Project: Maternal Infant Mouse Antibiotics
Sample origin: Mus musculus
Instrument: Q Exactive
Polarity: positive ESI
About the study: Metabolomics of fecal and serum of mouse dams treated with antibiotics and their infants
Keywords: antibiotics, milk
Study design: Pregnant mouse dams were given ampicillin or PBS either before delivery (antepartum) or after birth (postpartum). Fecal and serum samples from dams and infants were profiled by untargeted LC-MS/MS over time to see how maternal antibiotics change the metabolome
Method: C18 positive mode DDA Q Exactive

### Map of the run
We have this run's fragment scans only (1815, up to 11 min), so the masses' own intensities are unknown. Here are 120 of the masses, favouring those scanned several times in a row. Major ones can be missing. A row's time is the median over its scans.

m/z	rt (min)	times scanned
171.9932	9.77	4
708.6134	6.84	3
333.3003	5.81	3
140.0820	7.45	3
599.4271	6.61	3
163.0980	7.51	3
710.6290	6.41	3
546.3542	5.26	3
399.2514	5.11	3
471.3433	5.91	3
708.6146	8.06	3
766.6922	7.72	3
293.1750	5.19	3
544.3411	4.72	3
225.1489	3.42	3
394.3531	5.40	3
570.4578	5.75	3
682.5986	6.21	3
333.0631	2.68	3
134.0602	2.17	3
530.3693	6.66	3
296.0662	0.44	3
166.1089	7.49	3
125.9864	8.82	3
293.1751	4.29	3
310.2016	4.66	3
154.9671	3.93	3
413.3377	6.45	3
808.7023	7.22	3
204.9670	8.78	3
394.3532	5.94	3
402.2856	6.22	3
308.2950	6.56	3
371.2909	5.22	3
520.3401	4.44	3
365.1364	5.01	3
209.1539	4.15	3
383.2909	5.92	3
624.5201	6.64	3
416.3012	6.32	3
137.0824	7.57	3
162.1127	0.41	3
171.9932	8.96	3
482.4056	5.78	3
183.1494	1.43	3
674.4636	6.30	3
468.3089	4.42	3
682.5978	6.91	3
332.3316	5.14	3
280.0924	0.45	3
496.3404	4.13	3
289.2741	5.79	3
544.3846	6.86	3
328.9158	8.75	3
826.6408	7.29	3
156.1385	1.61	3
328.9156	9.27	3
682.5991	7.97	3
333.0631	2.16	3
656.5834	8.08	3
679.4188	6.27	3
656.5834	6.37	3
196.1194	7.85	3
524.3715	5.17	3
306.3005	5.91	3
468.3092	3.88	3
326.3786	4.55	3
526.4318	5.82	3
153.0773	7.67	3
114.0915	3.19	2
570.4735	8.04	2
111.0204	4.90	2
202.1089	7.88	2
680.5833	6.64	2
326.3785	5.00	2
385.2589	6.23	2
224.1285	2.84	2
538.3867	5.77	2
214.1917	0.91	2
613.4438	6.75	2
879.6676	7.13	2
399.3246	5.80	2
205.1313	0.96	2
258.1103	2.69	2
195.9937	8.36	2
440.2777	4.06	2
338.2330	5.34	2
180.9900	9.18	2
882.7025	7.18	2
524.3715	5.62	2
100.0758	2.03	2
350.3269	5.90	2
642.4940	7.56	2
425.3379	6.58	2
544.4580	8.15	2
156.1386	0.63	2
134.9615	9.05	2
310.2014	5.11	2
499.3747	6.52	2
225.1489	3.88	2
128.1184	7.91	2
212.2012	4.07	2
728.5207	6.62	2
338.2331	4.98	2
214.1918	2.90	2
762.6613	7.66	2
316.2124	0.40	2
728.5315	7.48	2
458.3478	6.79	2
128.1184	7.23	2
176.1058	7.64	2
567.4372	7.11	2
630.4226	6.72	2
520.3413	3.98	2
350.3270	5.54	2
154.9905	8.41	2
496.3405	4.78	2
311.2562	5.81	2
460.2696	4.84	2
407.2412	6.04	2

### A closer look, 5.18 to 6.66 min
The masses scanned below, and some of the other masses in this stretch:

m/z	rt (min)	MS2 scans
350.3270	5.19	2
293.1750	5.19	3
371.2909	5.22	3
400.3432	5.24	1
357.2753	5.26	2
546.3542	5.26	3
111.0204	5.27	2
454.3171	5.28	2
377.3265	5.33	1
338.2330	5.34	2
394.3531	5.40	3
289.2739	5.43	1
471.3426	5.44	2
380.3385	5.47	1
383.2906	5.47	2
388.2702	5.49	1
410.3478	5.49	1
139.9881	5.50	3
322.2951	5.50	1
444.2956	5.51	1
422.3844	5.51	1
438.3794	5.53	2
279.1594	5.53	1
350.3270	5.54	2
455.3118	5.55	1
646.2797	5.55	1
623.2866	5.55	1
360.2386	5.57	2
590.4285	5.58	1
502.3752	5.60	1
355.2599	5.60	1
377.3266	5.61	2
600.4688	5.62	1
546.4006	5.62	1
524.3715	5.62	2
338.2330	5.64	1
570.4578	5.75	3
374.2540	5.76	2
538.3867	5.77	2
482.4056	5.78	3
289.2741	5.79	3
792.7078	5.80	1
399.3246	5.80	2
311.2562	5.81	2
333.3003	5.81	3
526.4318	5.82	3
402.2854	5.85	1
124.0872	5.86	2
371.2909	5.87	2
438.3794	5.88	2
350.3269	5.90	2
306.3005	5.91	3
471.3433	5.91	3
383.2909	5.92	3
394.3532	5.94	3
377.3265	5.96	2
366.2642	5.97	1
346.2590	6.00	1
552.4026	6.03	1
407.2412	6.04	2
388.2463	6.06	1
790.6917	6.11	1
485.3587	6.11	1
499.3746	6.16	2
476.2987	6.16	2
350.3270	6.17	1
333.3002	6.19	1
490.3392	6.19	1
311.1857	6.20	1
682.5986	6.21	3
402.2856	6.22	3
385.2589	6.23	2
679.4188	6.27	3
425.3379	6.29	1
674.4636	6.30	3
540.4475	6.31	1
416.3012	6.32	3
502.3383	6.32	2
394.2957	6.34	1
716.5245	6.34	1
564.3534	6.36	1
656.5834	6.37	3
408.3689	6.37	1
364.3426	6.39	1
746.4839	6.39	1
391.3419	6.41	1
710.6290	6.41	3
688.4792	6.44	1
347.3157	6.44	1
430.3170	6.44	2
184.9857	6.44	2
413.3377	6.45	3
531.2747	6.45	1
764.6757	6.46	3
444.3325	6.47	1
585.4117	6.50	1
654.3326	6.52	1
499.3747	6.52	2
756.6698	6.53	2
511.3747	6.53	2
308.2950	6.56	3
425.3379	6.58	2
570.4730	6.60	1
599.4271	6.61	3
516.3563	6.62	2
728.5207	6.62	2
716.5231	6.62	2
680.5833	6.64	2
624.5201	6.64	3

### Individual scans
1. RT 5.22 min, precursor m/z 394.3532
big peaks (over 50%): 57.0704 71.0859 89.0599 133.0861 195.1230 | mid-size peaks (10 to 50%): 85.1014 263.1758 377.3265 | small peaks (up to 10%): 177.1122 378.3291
Ion C21H48NO5+, likely [M+NH4]+ of C21H44O5; structure open. Likely class: Organooxygen compounds.
Assigned peaks:
- 57.0704 C4H9+
- 71.0859 C5H11+
- 85.1014 C6H13+
- 195.1230 C8H19O5+
- 377.3265 C21H45O5+ (loss of NH3)

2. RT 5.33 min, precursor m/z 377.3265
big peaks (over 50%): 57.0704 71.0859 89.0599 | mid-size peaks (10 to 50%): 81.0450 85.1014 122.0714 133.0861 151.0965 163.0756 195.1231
Elutes with scan 1, and the two masses fit one molecule, C21H44O5, as [M+NH4]+ there and [M+H]+ here. [M+H]+ of C21H44O5; a weak lead is 2-[2-[2-(2-tridecoxyethoxy)ethoxy]ethoxy]ethanol, CCCCCCCCCCCCCOCCOCCOCCOCCO or something close to it. Likely class: Organooxygen compounds.
Assigned peaks:
- 57.0704 C4H9+
- 71.0859 C5H11+
- 85.1014 C6H13+
- 151.0965 C6H15O4+
- 195.1231 C8H19O5+

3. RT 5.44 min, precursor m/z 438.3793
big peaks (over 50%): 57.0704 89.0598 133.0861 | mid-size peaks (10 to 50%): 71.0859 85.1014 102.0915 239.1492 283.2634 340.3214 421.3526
Best ion formula, uncertain: C23H52NO6+. Likely class: Organooxygen compounds.
Assigned peaks:
- 57.0704 C4H9+
- 71.0859 C5H11+
- 85.1014 C6H13+
- 239.1492 C10H23O6+
- 340.3214 C21H42NO2+
- 421.3526 C23H49O6+ (loss of NH3)

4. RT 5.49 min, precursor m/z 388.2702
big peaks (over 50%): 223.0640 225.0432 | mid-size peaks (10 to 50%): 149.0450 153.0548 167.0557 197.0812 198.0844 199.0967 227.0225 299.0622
Low-mass fragments fit 153.0548 C8H9O3+, 149.0450 C5H9O5+.

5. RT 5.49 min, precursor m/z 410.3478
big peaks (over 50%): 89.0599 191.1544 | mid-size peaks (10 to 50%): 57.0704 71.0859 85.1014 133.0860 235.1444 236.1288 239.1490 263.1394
Ion C21H48NO6+, likely [M+NH4]+ of C21H44O6; structure open. Likely class: Organooxygen compounds. This scan alone may not settle the call.
Assigned peaks:
- 57.0704 C4H9+
- 71.0859 C5H11+
- 85.1014 C6H13+
- 239.1490 C10H23O6+
Chance of each structure for C21H44O6 [M+NH4]+:
- 2-[2-[2-[2-(2-undecoxyethoxy)ethoxy]ethoxy]ethoxy]ethanol, CCCCCCCCCCCOCCOCCOCCOCCOCCO 0.20
- CCCCCCCCCC(C)OCCOCCOCCOCCOCCO 0.12
- other 0.68

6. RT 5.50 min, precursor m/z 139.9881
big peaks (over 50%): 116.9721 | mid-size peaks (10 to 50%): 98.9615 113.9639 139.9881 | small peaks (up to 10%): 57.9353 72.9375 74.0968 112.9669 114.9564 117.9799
Likely inorganic or metal-containing ion.

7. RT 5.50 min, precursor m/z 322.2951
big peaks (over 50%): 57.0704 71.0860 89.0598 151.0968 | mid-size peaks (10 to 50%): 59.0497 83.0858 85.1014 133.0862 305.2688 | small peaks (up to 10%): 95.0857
[M+NH4]+ of C17H36O4; a weak lead is 2-[2-(2-undecoxyethoxy)ethoxy]ethanol, CCCCCCCCCCCOCCOCCOCCO or something close to it. Likely class: Organooxygen compounds.
Assigned peaks:
- 57.0704 C4H9+
- 59.0497 C3H7O+
- 71.0860 C5H11+
- 83.0858 C6H11+
- 85.1014 C6H13+
- 95.0857 C7H11+
- 151.0968 C6H15O4+
- 305.2688 C17H37O4+ (loss of NH3)

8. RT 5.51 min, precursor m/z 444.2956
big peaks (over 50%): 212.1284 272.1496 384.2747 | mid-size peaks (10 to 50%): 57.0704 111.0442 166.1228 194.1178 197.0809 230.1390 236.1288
Precursor loses C2H4O2 to 384.2747. Tentative formulas, best first: C23H42NO7+, score 0.69. If C23H42NO7+: assigned ions: 384.2747 C21H38NO5+, 272.1496 C13H22NO5+, 236.1288 C13H18NO3+, 230.1390 C11H20NO4+, 212.1284 C11H18NO3+, 197.0809 C10H13O4+, 194.1178 C11H16NO2+, 166.1228 C10H16NO+, 111.0442 C6H7O2+, 57.0704 C4H9+.

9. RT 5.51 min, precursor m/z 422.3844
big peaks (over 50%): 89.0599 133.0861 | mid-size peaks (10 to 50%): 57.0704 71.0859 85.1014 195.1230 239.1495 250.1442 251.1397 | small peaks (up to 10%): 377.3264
[M+NH4]+ of C23H48O5; a weak lead is 2-[2-[2-(2-pentadecoxyethoxy)ethoxy]ethoxy]ethanol, CCCCCCCCCCCCCCCOCCOCCOCCOCCO or something close to it. Likely class: Organooxygen compounds.
Assigned peaks:
- 57.0704 C4H9+
- 71.0859 C5H11+
- 85.1014 C6H13+
- 195.1230 C8H19O5+
- 377.3264 C21H45O5+ (loss of C2H7N)

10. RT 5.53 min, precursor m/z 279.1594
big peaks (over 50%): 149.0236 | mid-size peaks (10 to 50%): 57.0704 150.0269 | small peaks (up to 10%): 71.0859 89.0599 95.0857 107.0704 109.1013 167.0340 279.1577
[M+H]+ of C16H22O4; a weak lead is Dibutyl phthalate, CCCCOC(=O)c1ccccc1C(=O)OCCCC or something close to it. Likely class: Benzene and substituted derivatives.
Assigned peaks:
- 57.0704 C4H9+
- 107.0704 C4H11O3+
- 149.0236 C8H5O3+
- 279.1577 C16H23O4+ precursor

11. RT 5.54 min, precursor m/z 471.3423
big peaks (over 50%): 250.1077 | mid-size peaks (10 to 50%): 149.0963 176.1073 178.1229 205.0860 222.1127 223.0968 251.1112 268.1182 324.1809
Best ion formula, uncertain: C25H47N2O6+.
Assigned peaks:
- 149.0963 C10H13O+
- 176.1073 C11H14NO+
- 178.1229 C11H16NO+
- 205.0860 C12H13O3+
- 222.1127 C12H16NO3+
- 223.0968 C12H15O4+
- 250.1077 C13H16NO4+

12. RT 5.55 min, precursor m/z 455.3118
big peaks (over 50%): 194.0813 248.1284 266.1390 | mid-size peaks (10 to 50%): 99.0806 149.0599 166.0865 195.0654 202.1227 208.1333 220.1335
Tentative formulas, best first: C24H43N2O6+, score 0.67. If C24H43N2O6+: fragment formulas: 266.1390 C14H20NO4+, 248.1284 C14H18NO3+, 220.1335 C13H18NO2+, 208.1333 C12H18NO2+, 202.1227 C13H16NO+, 195.0654 C10H11O4+, 194.0813 C10H12NO3+, 166.0865 C9H12NO2+, 149.0599 C9H9O2+, 99.0806 C6H11O+.

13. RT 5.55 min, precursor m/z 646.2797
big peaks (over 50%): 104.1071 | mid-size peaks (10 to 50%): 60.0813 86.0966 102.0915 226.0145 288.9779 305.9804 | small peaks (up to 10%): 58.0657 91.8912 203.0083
Low-mass fragments fit 104.1071 C5H14NO+, 102.0915 C5H12NO+, 86.0966 C5H12N+, 60.0813 C3H10N+, 58.0657 C3H8N+. Possible markers: 104.1071 (choline).

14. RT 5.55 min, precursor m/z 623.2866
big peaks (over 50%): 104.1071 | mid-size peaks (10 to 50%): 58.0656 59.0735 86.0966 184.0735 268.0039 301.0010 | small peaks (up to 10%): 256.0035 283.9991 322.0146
Low-mass fragments fit 104.1071 C5H14NO+, 86.0966 C5H12N+, 58.0656 C3H8N+. Possible markers: 104.1071 (choline).

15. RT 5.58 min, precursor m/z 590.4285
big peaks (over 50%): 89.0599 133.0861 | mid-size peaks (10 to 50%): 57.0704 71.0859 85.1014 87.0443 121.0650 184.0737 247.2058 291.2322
[M+NH4]+ of C31H56O9; a weak lead is CCCCCCCCCc1ccc(OCCOCCOCCOCCOCCOCCOCCOCCO)cc1 or something close to it. Likely class: Phenol ethers.
Assigned peaks:
- 57.0704 C4H9+
- 71.0859 C5H11+
- 85.1014 C6H13+
- 87.0443 C4H7O2+
- 121.0650 C8H9O+
- 247.2058 C17H27O+
- 291.2322 C19H31O2+
Chance of each structure for C31H56O9 [M+NH4]+:
- CCCCCCCCCc1ccc(OCCOCCOCCOCCOCCOCCOCCOCCO)cc1 0.42
- CCCCCCC(C)(C)c1ccc(OCCOCCOCCOCCOCCOCCOCCOCCO)cc1 0.07
- CCC(C)CCC(CC)c1ccc(OCCOCCOCCOCCOCCOCCOCCOCCO)cc1 0.03
- other 0.48

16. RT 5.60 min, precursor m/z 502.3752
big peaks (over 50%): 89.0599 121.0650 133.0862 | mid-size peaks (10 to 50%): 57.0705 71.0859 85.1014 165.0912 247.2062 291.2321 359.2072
Ion C27H52NO7+, likely [M+NH4]+ of C27H48O7; structure open. Likely class: Benzene and substituted derivatives.
Assigned peaks:
- 57.0705 C4H9+
- 71.0859 C5H11+
- 85.1014 C6H13+
- 121.0650 C8H9O+
- 165.0912 C10H13O2+
- 247.2062 C17H27O+
- 359.2072 C18H31O7+
Chance of each structure for C27H48O7 [M+NH4]+:
- CCCCCCC(C)(C)c1ccc(OCCOCCOCCOCCOCCOCCO)cc1 0.21
- CCCCCCCCCc1ccc(OCCOCCOCCOCCOCCOCCO)cc1 0.14
- other 0.65

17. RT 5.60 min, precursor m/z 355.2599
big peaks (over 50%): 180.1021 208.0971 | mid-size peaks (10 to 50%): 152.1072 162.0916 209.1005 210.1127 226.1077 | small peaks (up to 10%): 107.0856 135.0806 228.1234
Ion C19H35N2O4+, likely [M+NH4]+ of C19H31NO4; structure open.
Assigned peaks:
- 107.0856 C8H11+
- 135.0806 C9H11O+
- 152.1072 C9H14NO+
- 162.0916 C10H12NO+
- 180.1021 C10H14NO2+
- 210.1127 C11H16NO3+
- 226.1077 C11H16NO4+
- 228.1234 C11H18NO4+

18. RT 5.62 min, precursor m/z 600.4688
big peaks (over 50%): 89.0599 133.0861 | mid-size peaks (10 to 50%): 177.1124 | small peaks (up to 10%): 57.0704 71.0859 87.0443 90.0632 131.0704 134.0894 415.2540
[M+NH4]+ of C30H62O10; probably Polidocanol, CCCCCCCCCCCCOCCOCCOCCOCCOCCOCCOCCOCCOCCO or a near isomer. Likely class: Organooxygen compounds.
Assigned peaks:
- 87.0443 C4H7O2+
- 89.0599 C4H9O2+
- 133.0861 C6H13O3+
- 177.1124 C8H17O4+
- 415.2540 C18H39O10+

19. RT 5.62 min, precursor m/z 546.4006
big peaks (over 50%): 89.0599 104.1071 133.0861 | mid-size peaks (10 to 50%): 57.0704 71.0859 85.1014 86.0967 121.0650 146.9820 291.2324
Best ion formula, uncertain: C29H56NO8+.
Assigned peaks:
- 57.0704 C4H9+
- 71.0859 C5H11+
- 85.1014 C6H13+
- 121.0650 C8H9O+
- 291.2324 C19H31O2+

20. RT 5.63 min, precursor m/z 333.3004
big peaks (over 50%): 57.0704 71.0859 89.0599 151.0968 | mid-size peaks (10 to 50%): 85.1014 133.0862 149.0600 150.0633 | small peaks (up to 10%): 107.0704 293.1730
[M+H]+ of C19H40O4; a weak lead is 2-[2-(2-tridecoxyethoxy)ethoxy]ethanol, CCCCCCCCCCCCCOCCOCCOCCO or something close to it. Likely class: Organooxygen compounds.
Assigned peaks:
- 57.0704 C4H9+
- 71.0859 C5H11+
- 85.1014 C6H13+
- 107.0704 C4H11O3+
- 151.0968 C6H15O4+

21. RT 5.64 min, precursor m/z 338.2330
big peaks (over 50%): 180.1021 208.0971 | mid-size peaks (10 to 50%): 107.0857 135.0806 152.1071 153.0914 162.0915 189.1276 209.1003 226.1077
Elutes with scan 17, and the two masses fit one molecule, C19H31NO4, as [M+NH4]+ there and [M+H]+ here. So this ion is probably C19H32NO4+.
Assigned peaks:
- 107.0857 C8H11+
- 135.0806 C9H11O+
- 152.1071 C9H14NO+
- 153.0914 C9H13O2+
- 162.0915 C10H12NO+
- 180.1021 C10H14NO2+
- 189.1276 C13H17O+
- 208.0971 C11H14NO3+
- 226.1077 C11H16NO4+

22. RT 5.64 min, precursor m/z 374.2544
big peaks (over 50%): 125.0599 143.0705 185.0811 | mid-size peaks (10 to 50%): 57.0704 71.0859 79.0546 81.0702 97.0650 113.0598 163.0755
Ion C19H36NO6+, likely [M+NH4]+ of C19H32O6; structure open.
Assigned peaks:
- 57.0704 C4H9+
- 71.0859 C5H11+
- 79.0546 C6H7+
- 81.0702 C6H9+
- 97.0650 C6H9O+
- 113.0598 C6H9O2+
- 125.0599 C7H9O2+
- 143.0705 C7H11O3+
- 163.0755 C10H11O2+
- 185.0811 C9H13O4+

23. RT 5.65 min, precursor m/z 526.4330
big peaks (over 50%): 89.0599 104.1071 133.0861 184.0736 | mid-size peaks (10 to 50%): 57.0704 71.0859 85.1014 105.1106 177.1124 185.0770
Low-mass fragments fit 133.0861 C6H13O3+, 104.1071 C5H14NO+, 89.0599 C4H9O2+, 85.1014 C6H13+, 71.0859 C5H11+, 57.0704 C4H9+. Possible markers: 133.0861 (polyethylene glycol unit), 104.1071 (choline), 89.0599 (polyethylene glycol unit).

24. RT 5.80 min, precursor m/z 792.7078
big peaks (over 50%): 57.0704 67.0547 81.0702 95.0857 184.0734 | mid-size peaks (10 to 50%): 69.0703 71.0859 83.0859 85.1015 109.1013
Low-mass fragments fit 109.1013 C8H13+, 95.0857 C7H11+, 85.1015 C6H13+, 83.0859 C6H11+, 81.0702 C6H9+, 71.0859 C5H11+, 69.0703 C5H9+, 67.0547 C5H7+, 57.0704 C4H9+.

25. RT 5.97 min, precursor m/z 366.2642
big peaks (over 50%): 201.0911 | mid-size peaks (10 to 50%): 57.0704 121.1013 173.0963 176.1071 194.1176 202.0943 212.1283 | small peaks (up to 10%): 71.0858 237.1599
Ion C21H36NO4+, likely [M+H]+ of C21H35NO4; structure open.
Assigned peaks:
- 57.0704 C4H9+
- 71.0858 C5H11+
- 121.1013 C9H13+
- 173.0963 C12H13O+
- 176.1071 C11H14NO+
- 194.1176 C11H16NO2+
- 201.0911 C13H13O2+
- 212.1283 C11H18NO3+

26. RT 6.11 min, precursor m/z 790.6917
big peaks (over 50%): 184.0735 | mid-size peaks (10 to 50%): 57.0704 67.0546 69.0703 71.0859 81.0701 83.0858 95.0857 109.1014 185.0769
Low-mass fragments fit 109.1014 C8H13+, 95.0857 C7H11+, 83.0858 C6H11+, 81.0701 C6H9+, 71.0859 C5H11+, 69.0703 C5H9+, 67.0546 C5H7+, 57.0704 C4H9+.

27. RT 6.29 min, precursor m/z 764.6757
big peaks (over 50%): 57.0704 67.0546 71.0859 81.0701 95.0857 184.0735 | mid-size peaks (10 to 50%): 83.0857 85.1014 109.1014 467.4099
Low-mass fragments fit 109.1014 C8H13+, 95.0857 C7H11+, 85.1014 C6H13+, 83.0857 C6H11+, 81.0701 C6H9+, 71.0859 C5H11+, 67.0546 C5H7+, 57.0704 C4H9+.

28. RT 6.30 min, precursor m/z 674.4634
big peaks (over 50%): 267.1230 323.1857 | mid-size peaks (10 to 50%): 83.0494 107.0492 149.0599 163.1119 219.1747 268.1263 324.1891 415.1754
Likely CC(C)(C)c1cc(CCC(=O)OCC(CO)(CO)COC(=O)CCc2cc(C(C)(C)C)c(O)c(C(C)(C)C)c2)cc(C(C)(C)C)c1O (C39H60O8, [M+NH4]+). Likely class: Benzene and substituted derivatives.
Assigned peaks:
- 83.0494 C5H7O+
- 107.0492 C7H7O+ hydroxybenzyl
- 149.0599 C9H9O2+
- 163.1119 C11H15O+
- 219.1747 C15H23O+ (*Cc1cc(C(C)(C)C)c(O)c(C(C)(C)C)c1)
- 267.1230 C14H19O5+
- 323.1857 C18H27O5+
Chance of each structure for C39H60O8 [M+NH4]+:
- CC(C)(C)c1cc(CCC(=O)OCC(CO)(CO)COC(=O)CCc2cc(C(C)(C)C)c(O)c(C(C)(C)C)c2)cc(C(C)(C)C)c1O 0.75
- other 0.25

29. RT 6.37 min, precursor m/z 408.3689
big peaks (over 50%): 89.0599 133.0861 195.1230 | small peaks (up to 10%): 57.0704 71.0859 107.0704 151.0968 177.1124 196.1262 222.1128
[M+NH4]+ of C22H46O5; a weak lead is 2-[2-[2-(2-tetradecoxyethoxy)ethoxy]ethoxy]ethanol, CCCCCCCCCCCCCCOCCOCCOCCOCCO or something close to it. Likely class: Organooxygen compounds.
Assigned peaks:
- 57.0704 C4H9+
- 71.0859 C5H11+
- 107.0704 C4H11O3+
- 151.0968 C6H15O4+
- 195.1230 C8H19O5+

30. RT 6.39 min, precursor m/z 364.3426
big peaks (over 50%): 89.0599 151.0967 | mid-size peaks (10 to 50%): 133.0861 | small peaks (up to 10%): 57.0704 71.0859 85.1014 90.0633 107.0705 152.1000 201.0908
[M+NH4]+ of C20H42O4; a weak lead is 2-[2-(2-tetradecoxyethoxy)ethoxy]ethanol, CCCCCCCCCCCCCCOCCOCCOCCO or something close to it. Likely class: Organooxygen compounds.
Assigned peaks:
- 57.0704 C4H9+
- 71.0859 C5H11+
- 85.1014 C6H13+
- 151.0967 C6H15O4+

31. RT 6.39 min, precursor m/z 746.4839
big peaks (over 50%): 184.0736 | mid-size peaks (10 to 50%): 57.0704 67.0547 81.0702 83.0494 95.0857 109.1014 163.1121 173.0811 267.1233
Tentative formulas, best first: C42H68NO10+, score 0.59. The first would be C42H67NO10 as [M+H]+. If C42H68NO10+: assigned ions: 267.1233 C14H19O5+, 173.0811 C8H13O4+, 163.1121 C11H15O+, 109.1014 C8H13+, 95.0857 C7H11+, 83.0494 C5H7O+, 81.0702 C6H9+, 67.0547 C5H7+, 57.0704 C4H9+.

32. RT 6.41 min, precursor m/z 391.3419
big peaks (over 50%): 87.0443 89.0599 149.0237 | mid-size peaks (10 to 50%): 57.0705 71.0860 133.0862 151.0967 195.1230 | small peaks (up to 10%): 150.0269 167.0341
Appears at about the same time as scan 29, and the two masses fit one molecule, C22H46O5, as [M+NH4]+ there and [M+H]+ here. That would make the ion C22H47O5+.
Assigned peaks:
- 57.0705 C4H9+
- 71.0860 C5H11+
- 87.0443 C4H7O2+
- 151.0967 C6H15O4+
- 195.1230 C8H19O5+
Chance of each structure for C22H46O5 [M+H]+:
- 2-[2-[2-(2-tetradecoxyethoxy)ethoxy]ethoxy]ethanol, CCCCCCCCCCCCCCOCCOCCOCCOCCO 0.46
- other 0.54

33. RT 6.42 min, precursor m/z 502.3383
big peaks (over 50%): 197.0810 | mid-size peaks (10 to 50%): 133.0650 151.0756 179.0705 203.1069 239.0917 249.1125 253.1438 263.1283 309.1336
Best ion formula, uncertain: C26H48NO8+.
Assigned peaks:
- 133.0650 C9H9O+
- 151.0756 C9H11O2+
- 179.0705 C10H11O3+
- 197.0810 C10H13O4+
- 203.1069 C13H15O2+
- 239.0917 C12H15O5+
- 249.1125 C14H17O4+
- 253.1438 C14H21O4+
- 263.1283 C15H19O4+

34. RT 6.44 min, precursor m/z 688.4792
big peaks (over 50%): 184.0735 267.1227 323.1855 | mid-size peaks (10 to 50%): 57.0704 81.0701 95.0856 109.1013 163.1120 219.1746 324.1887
Tentative formulas, best first: C40H66NO8+, score 0.85. The first would be C40H65NO8 as [M+H]+. If C40H66NO8+: assigned product ions: 323.1855 C18H27O5+, 267.1227 C14H19O5+, 219.1746 C15H23O+, 163.1120 C11H15O+, 109.1013 C8H13+, 95.0856 C7H11+, 81.0701 C6H9+, 57.0704 C4H9+.

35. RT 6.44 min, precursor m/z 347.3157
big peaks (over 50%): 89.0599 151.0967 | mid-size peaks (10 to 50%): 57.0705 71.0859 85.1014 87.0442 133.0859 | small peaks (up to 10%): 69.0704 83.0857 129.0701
Comes out with scan 30, and together they fit one molecule, C20H42O4, as [M+NH4]+ there and [M+H]+ here. [M+H]+ of C20H42O4; a weak lead is 2-[2-(2-tetradecoxyethoxy)ethoxy]ethanol, CCCCCCCCCCCCCCOCCOCCOCCO or something close to it. Likely class: Organooxygen compounds.
Assigned peaks:
- 57.0705 C4H9+
- 69.0704 C5H9+
- 71.0859 C5H11+
- 83.0857 C6H11+
- 85.1014 C6H13+
- 87.0442 C4H7O2+
- 151.0967 C6H15O4+

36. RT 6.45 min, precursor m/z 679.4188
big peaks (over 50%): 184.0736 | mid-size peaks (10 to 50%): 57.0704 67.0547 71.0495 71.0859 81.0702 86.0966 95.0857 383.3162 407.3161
Appears at about the same time as scan 28, and the two masses fit one molecule, C39H60O8, as [M+NH4]+ there and [M+Na]+ here. From this scan alone: Low-mass fragments fit 95.0857 C7H11+, 86.0966 C5H12N+, 81.0702 C6H9+, 71.0859 C5H11+, 71.0495 C4H7O+, 67.0547 C5H7+, 57.0704 C4H9+.

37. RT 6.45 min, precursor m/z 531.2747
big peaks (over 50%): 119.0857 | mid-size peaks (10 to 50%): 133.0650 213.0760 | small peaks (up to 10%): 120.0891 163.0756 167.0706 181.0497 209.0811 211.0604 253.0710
Tentative formulas, best first: C33H39O6+, score 0.75; C25H43N2O8S+, score 0.25. If C33H39O6+: assigned ions: 253.0710 C12H13O6+, 213.0760 C10H13O5+, 181.0497 C9H9O4+, 163.0756 C10H11O2+, 133.0650 C9H9O+, 119.0857 C9H11+.

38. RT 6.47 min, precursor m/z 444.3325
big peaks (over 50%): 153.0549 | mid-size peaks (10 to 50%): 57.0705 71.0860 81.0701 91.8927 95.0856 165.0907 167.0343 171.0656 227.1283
Ion C24H46NO6+, likely [M+NH4]+ of C24H42O6; structure open. Likely class: Fatty Acyls. This scan alone may not settle the call.
Assigned peaks:
- 57.0705 C4H9+
- 71.0860 C5H11+
- 81.0701 C6H9+
- 95.0856 C7H11+
- 153.0549 C8H9O3+
- 165.0907 C10H13O2+
- 167.0343 C8H7O4+
- 171.0656 C8H11O4+
- 227.1283 C12H19O4+
Chance of each structure for C24H42O6 [M+NH4]+:
- CCCCCC=CCC(OC(C)=O)C(CCCCCCCC(=O)OCC)OC(C)=O (in silico) 0.13
- other 0.87

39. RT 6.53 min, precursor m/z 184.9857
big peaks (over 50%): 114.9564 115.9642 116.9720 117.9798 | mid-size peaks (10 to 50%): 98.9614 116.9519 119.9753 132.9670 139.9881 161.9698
Likely inorganic or metal-containing ion.

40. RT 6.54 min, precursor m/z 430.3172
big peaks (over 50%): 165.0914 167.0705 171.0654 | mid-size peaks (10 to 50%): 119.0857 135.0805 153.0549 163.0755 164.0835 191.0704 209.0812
Low-mass fragments fit 171.0654 C8H11O4+, 167.0705 C9H11O3+, 165.0914 C10H13O2+, 153.0549 C8H9O3+, 135.0805 C9H11O+, 119.0857 C9H11+.

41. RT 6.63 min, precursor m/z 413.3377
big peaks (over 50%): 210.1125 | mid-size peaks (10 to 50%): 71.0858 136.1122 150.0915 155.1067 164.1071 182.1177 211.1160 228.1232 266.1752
Best ion formula, uncertain: C23H45N2O4+.
Assigned peaks:
- 71.0858 C5H11+
- 136.1122 C9H14N+
- 150.0915 C9H12NO+
- 155.1067 C9H15O2+
- 164.1071 C10H14NO+
- 182.1177 C10H16NO2+
- 210.1125 C11H16NO3+
- 228.1232 C11H18NO4+

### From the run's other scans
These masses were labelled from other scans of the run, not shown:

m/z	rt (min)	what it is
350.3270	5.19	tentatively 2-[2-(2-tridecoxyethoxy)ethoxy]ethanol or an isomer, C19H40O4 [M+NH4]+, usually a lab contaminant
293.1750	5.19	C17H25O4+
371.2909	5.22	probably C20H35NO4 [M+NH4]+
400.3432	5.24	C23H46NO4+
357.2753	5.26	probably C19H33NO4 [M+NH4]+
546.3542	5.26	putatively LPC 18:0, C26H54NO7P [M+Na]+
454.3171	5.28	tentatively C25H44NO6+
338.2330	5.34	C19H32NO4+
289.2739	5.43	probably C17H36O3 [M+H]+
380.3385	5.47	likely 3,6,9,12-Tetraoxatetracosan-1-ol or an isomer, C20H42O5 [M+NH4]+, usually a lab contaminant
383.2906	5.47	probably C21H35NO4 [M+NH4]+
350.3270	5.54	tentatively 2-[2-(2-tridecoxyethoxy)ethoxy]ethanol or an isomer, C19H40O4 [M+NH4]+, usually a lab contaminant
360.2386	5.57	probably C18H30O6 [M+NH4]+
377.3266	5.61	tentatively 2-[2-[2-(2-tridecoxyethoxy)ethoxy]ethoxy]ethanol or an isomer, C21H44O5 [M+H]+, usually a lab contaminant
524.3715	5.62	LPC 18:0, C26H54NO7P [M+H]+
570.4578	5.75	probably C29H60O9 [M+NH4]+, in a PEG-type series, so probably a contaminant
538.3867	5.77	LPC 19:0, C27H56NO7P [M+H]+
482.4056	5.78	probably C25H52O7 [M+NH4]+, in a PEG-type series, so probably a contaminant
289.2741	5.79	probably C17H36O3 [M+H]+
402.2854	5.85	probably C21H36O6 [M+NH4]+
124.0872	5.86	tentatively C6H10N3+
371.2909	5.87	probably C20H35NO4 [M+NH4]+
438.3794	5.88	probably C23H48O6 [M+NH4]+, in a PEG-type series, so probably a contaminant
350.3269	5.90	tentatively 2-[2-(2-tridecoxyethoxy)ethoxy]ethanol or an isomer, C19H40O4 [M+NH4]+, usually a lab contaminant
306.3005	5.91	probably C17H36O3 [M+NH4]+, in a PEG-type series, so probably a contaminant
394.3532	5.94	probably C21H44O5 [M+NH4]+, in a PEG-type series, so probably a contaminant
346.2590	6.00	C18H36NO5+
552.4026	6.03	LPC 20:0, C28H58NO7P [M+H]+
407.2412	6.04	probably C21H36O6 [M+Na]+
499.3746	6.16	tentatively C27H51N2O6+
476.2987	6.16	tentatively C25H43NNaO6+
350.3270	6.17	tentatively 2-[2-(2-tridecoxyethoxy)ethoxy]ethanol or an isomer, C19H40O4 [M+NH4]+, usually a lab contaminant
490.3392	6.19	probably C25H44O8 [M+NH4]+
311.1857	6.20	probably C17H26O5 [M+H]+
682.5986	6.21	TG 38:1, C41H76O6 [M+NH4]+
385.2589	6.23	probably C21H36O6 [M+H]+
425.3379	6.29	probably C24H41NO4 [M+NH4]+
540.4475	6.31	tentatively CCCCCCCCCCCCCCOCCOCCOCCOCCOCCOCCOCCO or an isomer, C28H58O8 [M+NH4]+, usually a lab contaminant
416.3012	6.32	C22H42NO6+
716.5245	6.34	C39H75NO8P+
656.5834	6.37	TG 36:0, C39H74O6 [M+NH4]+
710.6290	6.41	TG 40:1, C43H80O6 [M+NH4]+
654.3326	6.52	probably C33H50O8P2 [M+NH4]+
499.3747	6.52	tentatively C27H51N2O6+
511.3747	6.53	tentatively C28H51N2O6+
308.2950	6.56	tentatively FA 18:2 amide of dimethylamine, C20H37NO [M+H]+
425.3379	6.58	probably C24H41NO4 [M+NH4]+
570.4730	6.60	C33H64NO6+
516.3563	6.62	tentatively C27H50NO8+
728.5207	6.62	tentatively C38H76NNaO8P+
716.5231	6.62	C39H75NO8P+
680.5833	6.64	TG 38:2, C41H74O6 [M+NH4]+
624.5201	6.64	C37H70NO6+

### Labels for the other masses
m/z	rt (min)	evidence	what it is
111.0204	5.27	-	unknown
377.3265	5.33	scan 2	tentatively 2-[2-[2-(2-tridecoxyethoxy)ethoxy]ethoxy]ethanol or an isomer, C21H44O5 [M+H]+, usually a lab contaminant
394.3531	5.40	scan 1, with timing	probably [M+NH4]+ of the molecule that gives 377.3265 (C21H44O5), usually a lab contaminant
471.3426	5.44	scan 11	tentatively C25H47N2O6+
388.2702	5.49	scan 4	unknown
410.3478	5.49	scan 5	probably C21H44O6 [M+NH4]+
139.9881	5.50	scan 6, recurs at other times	probably an inorganic or metal-containing ion (perhaps background, or a peak's tail)
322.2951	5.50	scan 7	tentatively 2-[2-(2-undecoxyethoxy)ethoxy]ethanol or an isomer, C17H36O4 [M+NH4]+, usually a lab contaminant
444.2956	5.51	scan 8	unknown
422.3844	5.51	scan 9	tentatively 2-[2-[2-(2-pentadecoxyethoxy)ethoxy]ethoxy]ethanol or an isomer, C23H48O5 [M+NH4]+, usually a lab contaminant
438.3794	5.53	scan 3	tentatively C23H52NO6+, in a PEG-type series, so probably a contaminant
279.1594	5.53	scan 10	tentatively Dibutyl phthalate or an isomer, C16H22O4 [M+H]+, usually a lab contaminant
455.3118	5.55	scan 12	unknown
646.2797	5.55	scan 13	unknown
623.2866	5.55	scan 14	unknown
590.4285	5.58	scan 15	tentatively CCCCCCCCCc1ccc(OCCOCCOCCOCCOCCOCCOCCOCCO)cc1 or an isomer, C31H56O9 [M+NH4]+, usually a lab contaminant
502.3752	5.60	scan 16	probably C27H48O7 [M+NH4]+
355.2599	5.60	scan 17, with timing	probably [M+NH4]+ of the molecule that gives 338.2330 (C19H31NO4)
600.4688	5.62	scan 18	likely Polidocanol or an isomer, C30H62O10 [M+NH4]+, usually a lab contaminant
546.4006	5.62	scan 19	tentatively C29H56NO8+
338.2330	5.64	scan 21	probably C19H31NO4 [M+H]+
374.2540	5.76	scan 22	probably C19H32O6 [M+NH4]+
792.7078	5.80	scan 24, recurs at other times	unknown (perhaps background, or a peak's tail)
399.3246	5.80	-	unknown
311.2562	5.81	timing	probably [M+Na]+ of the molecule that gives 289.2741 (C17H36O3)
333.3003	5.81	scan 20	tentatively 2-[2-(2-tridecoxyethoxy)ethoxy]ethanol or an isomer, C19H40O4 [M+H]+, usually a lab contaminant
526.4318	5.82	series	likely a PEG-type polymer or detergent, in a series with steps of C2H4O
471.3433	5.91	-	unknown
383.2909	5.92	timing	probably [M+NH4]+ of the molecule that gives 366.2642 (C21H35NO4)
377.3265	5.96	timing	probably [M+H]+ of the molecule that gives 394.3532 (C21H44O5), in a PEG-type series, so probably a contaminant
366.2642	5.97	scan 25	probably C21H35NO4 [M+H]+
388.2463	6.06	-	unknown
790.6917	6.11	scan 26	unknown
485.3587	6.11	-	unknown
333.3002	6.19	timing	probably [M+H]+ of the molecule that gives 350.3270 (tentatively 2-[2-(2-tridecoxyethoxy)ethoxy]ethanol or an isomer), usually a lab contaminant
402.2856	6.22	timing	probably [M+NH4]+ of the molecule that gives 385.2589 (C21H36O6)
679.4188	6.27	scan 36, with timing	probably [M+Na]+ of the molecule that gives 674.4636 (C39H60O8), usually a lab contaminant
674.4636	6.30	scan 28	likely CC(C)(C)c1cc(CCC(=O)OCC(CO)(CO)COC(=O)CCc2cc(C(C)(C)C)c(O)c(C(C)(C)C)c2)cc(C(C)(C)C)c1O, C39H60O8 [M+NH4]+, usually a lab contaminant
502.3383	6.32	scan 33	tentatively C26H48NO8+
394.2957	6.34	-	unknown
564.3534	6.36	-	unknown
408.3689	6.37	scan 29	tentatively 2-[2-[2-(2-tetradecoxyethoxy)ethoxy]ethoxy]ethanol or an isomer, C22H46O5 [M+NH4]+, usually a lab contaminant
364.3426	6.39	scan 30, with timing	probably [M+NH4]+ of the molecule that gives 347.3157 (tentatively 2-[2-(2-tetradecoxyethoxy)ethoxy]ethanol or an isomer), usually a lab contaminant
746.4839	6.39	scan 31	unknown
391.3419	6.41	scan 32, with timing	probably [M+H]+ of the molecule that gives 408.3689 (C22H46O5), usually a lab contaminant
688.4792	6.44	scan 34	unknown
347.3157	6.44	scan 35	tentatively 2-[2-(2-tetradecoxyethoxy)ethoxy]ethanol or an isomer, C20H42O4 [M+H]+, usually a lab contaminant
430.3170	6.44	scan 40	unknown
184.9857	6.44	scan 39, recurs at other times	probably an inorganic or metal-containing ion (perhaps background, or a peak's tail)
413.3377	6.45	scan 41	tentatively C23H45N2O4+
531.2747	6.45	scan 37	unknown
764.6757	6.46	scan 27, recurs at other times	unknown (perhaps background, or a peak's tail)
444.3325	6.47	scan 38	probably C24H42O6 [M+NH4]+
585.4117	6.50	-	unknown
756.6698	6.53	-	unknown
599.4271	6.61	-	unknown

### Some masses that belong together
- At 5.33 min, 2 masses probably come from one molecule, tentatively 2-[2-[2-(2-tridecoxyethoxy)ethoxy]ethoxy]ethanol or an isomer (C21H44O5), usually a lab contaminant: 377.3265 [M+H]+ and 394.3531 [M+NH4]+.
- At 5.64 min, 2 masses probably come from one molecule, C19H31NO4: 338.2330 [M+H]+ and 355.2599 [M+NH4]+.
- At 5.79 min, 2 masses probably come from one molecule, C17H36O3: 289.2741 [M+H]+ and 311.2562 [M+Na]+.
- At 5.94 min, 2 masses probably come from one molecule, C21H44O5, in a PEG-type series, so probably a contaminant: 394.3532 [M+NH4]+ and 377.3265 [M+H]+.
- At 5.97 min, 2 masses probably come from one molecule, C21H35NO4: 366.2642 [M+H]+ and 383.2909 [M+NH4]+.
- At 6.17 min, 2 masses probably come from one molecule, tentatively 2-[2-(2-tridecoxyethoxy)ethoxy]ethanol or an isomer (C19H40O4), usually a lab contaminant: 350.3270 [M+NH4]+ and 333.3002 [M+H]+.
- At 6.23 min, 2 masses probably come from one molecule, C21H36O6: 385.2589 [M+H]+ and 402.2856 [M+NH4]+.
- At 6.30 min, 2 masses probably come from one molecule, likely CC(C)(C)c1cc(CCC(=O)OCC(CO)(CO)COC(=O)CCc2cc(C(C)(C)C)c(O)c(C(C)(C)C)c2)cc(C(C)(C)C)c1O (C39H60O8), usually a lab contaminant: 674.4636 [M+NH4]+ and 679.4188 [M+Na]+.
- At 6.37 min, 2 masses probably come from one molecule, tentatively 2-[2-[2-(2-tetradecoxyethoxy)ethoxy]ethoxy]ethanol or an isomer (C22H46O5), usually a lab contaminant: 408.3689 [M+NH4]+ and 391.3419 [M+H]+.
- At 6.44 min, 2 masses probably come from one molecule, tentatively 2-[2-(2-tetradecoxyethoxy)ethoxy]ethanol or an isomer (C20H42O4), usually a lab contaminant: 347.3157 [M+H]+ and 364.3426 [M+NH4]+.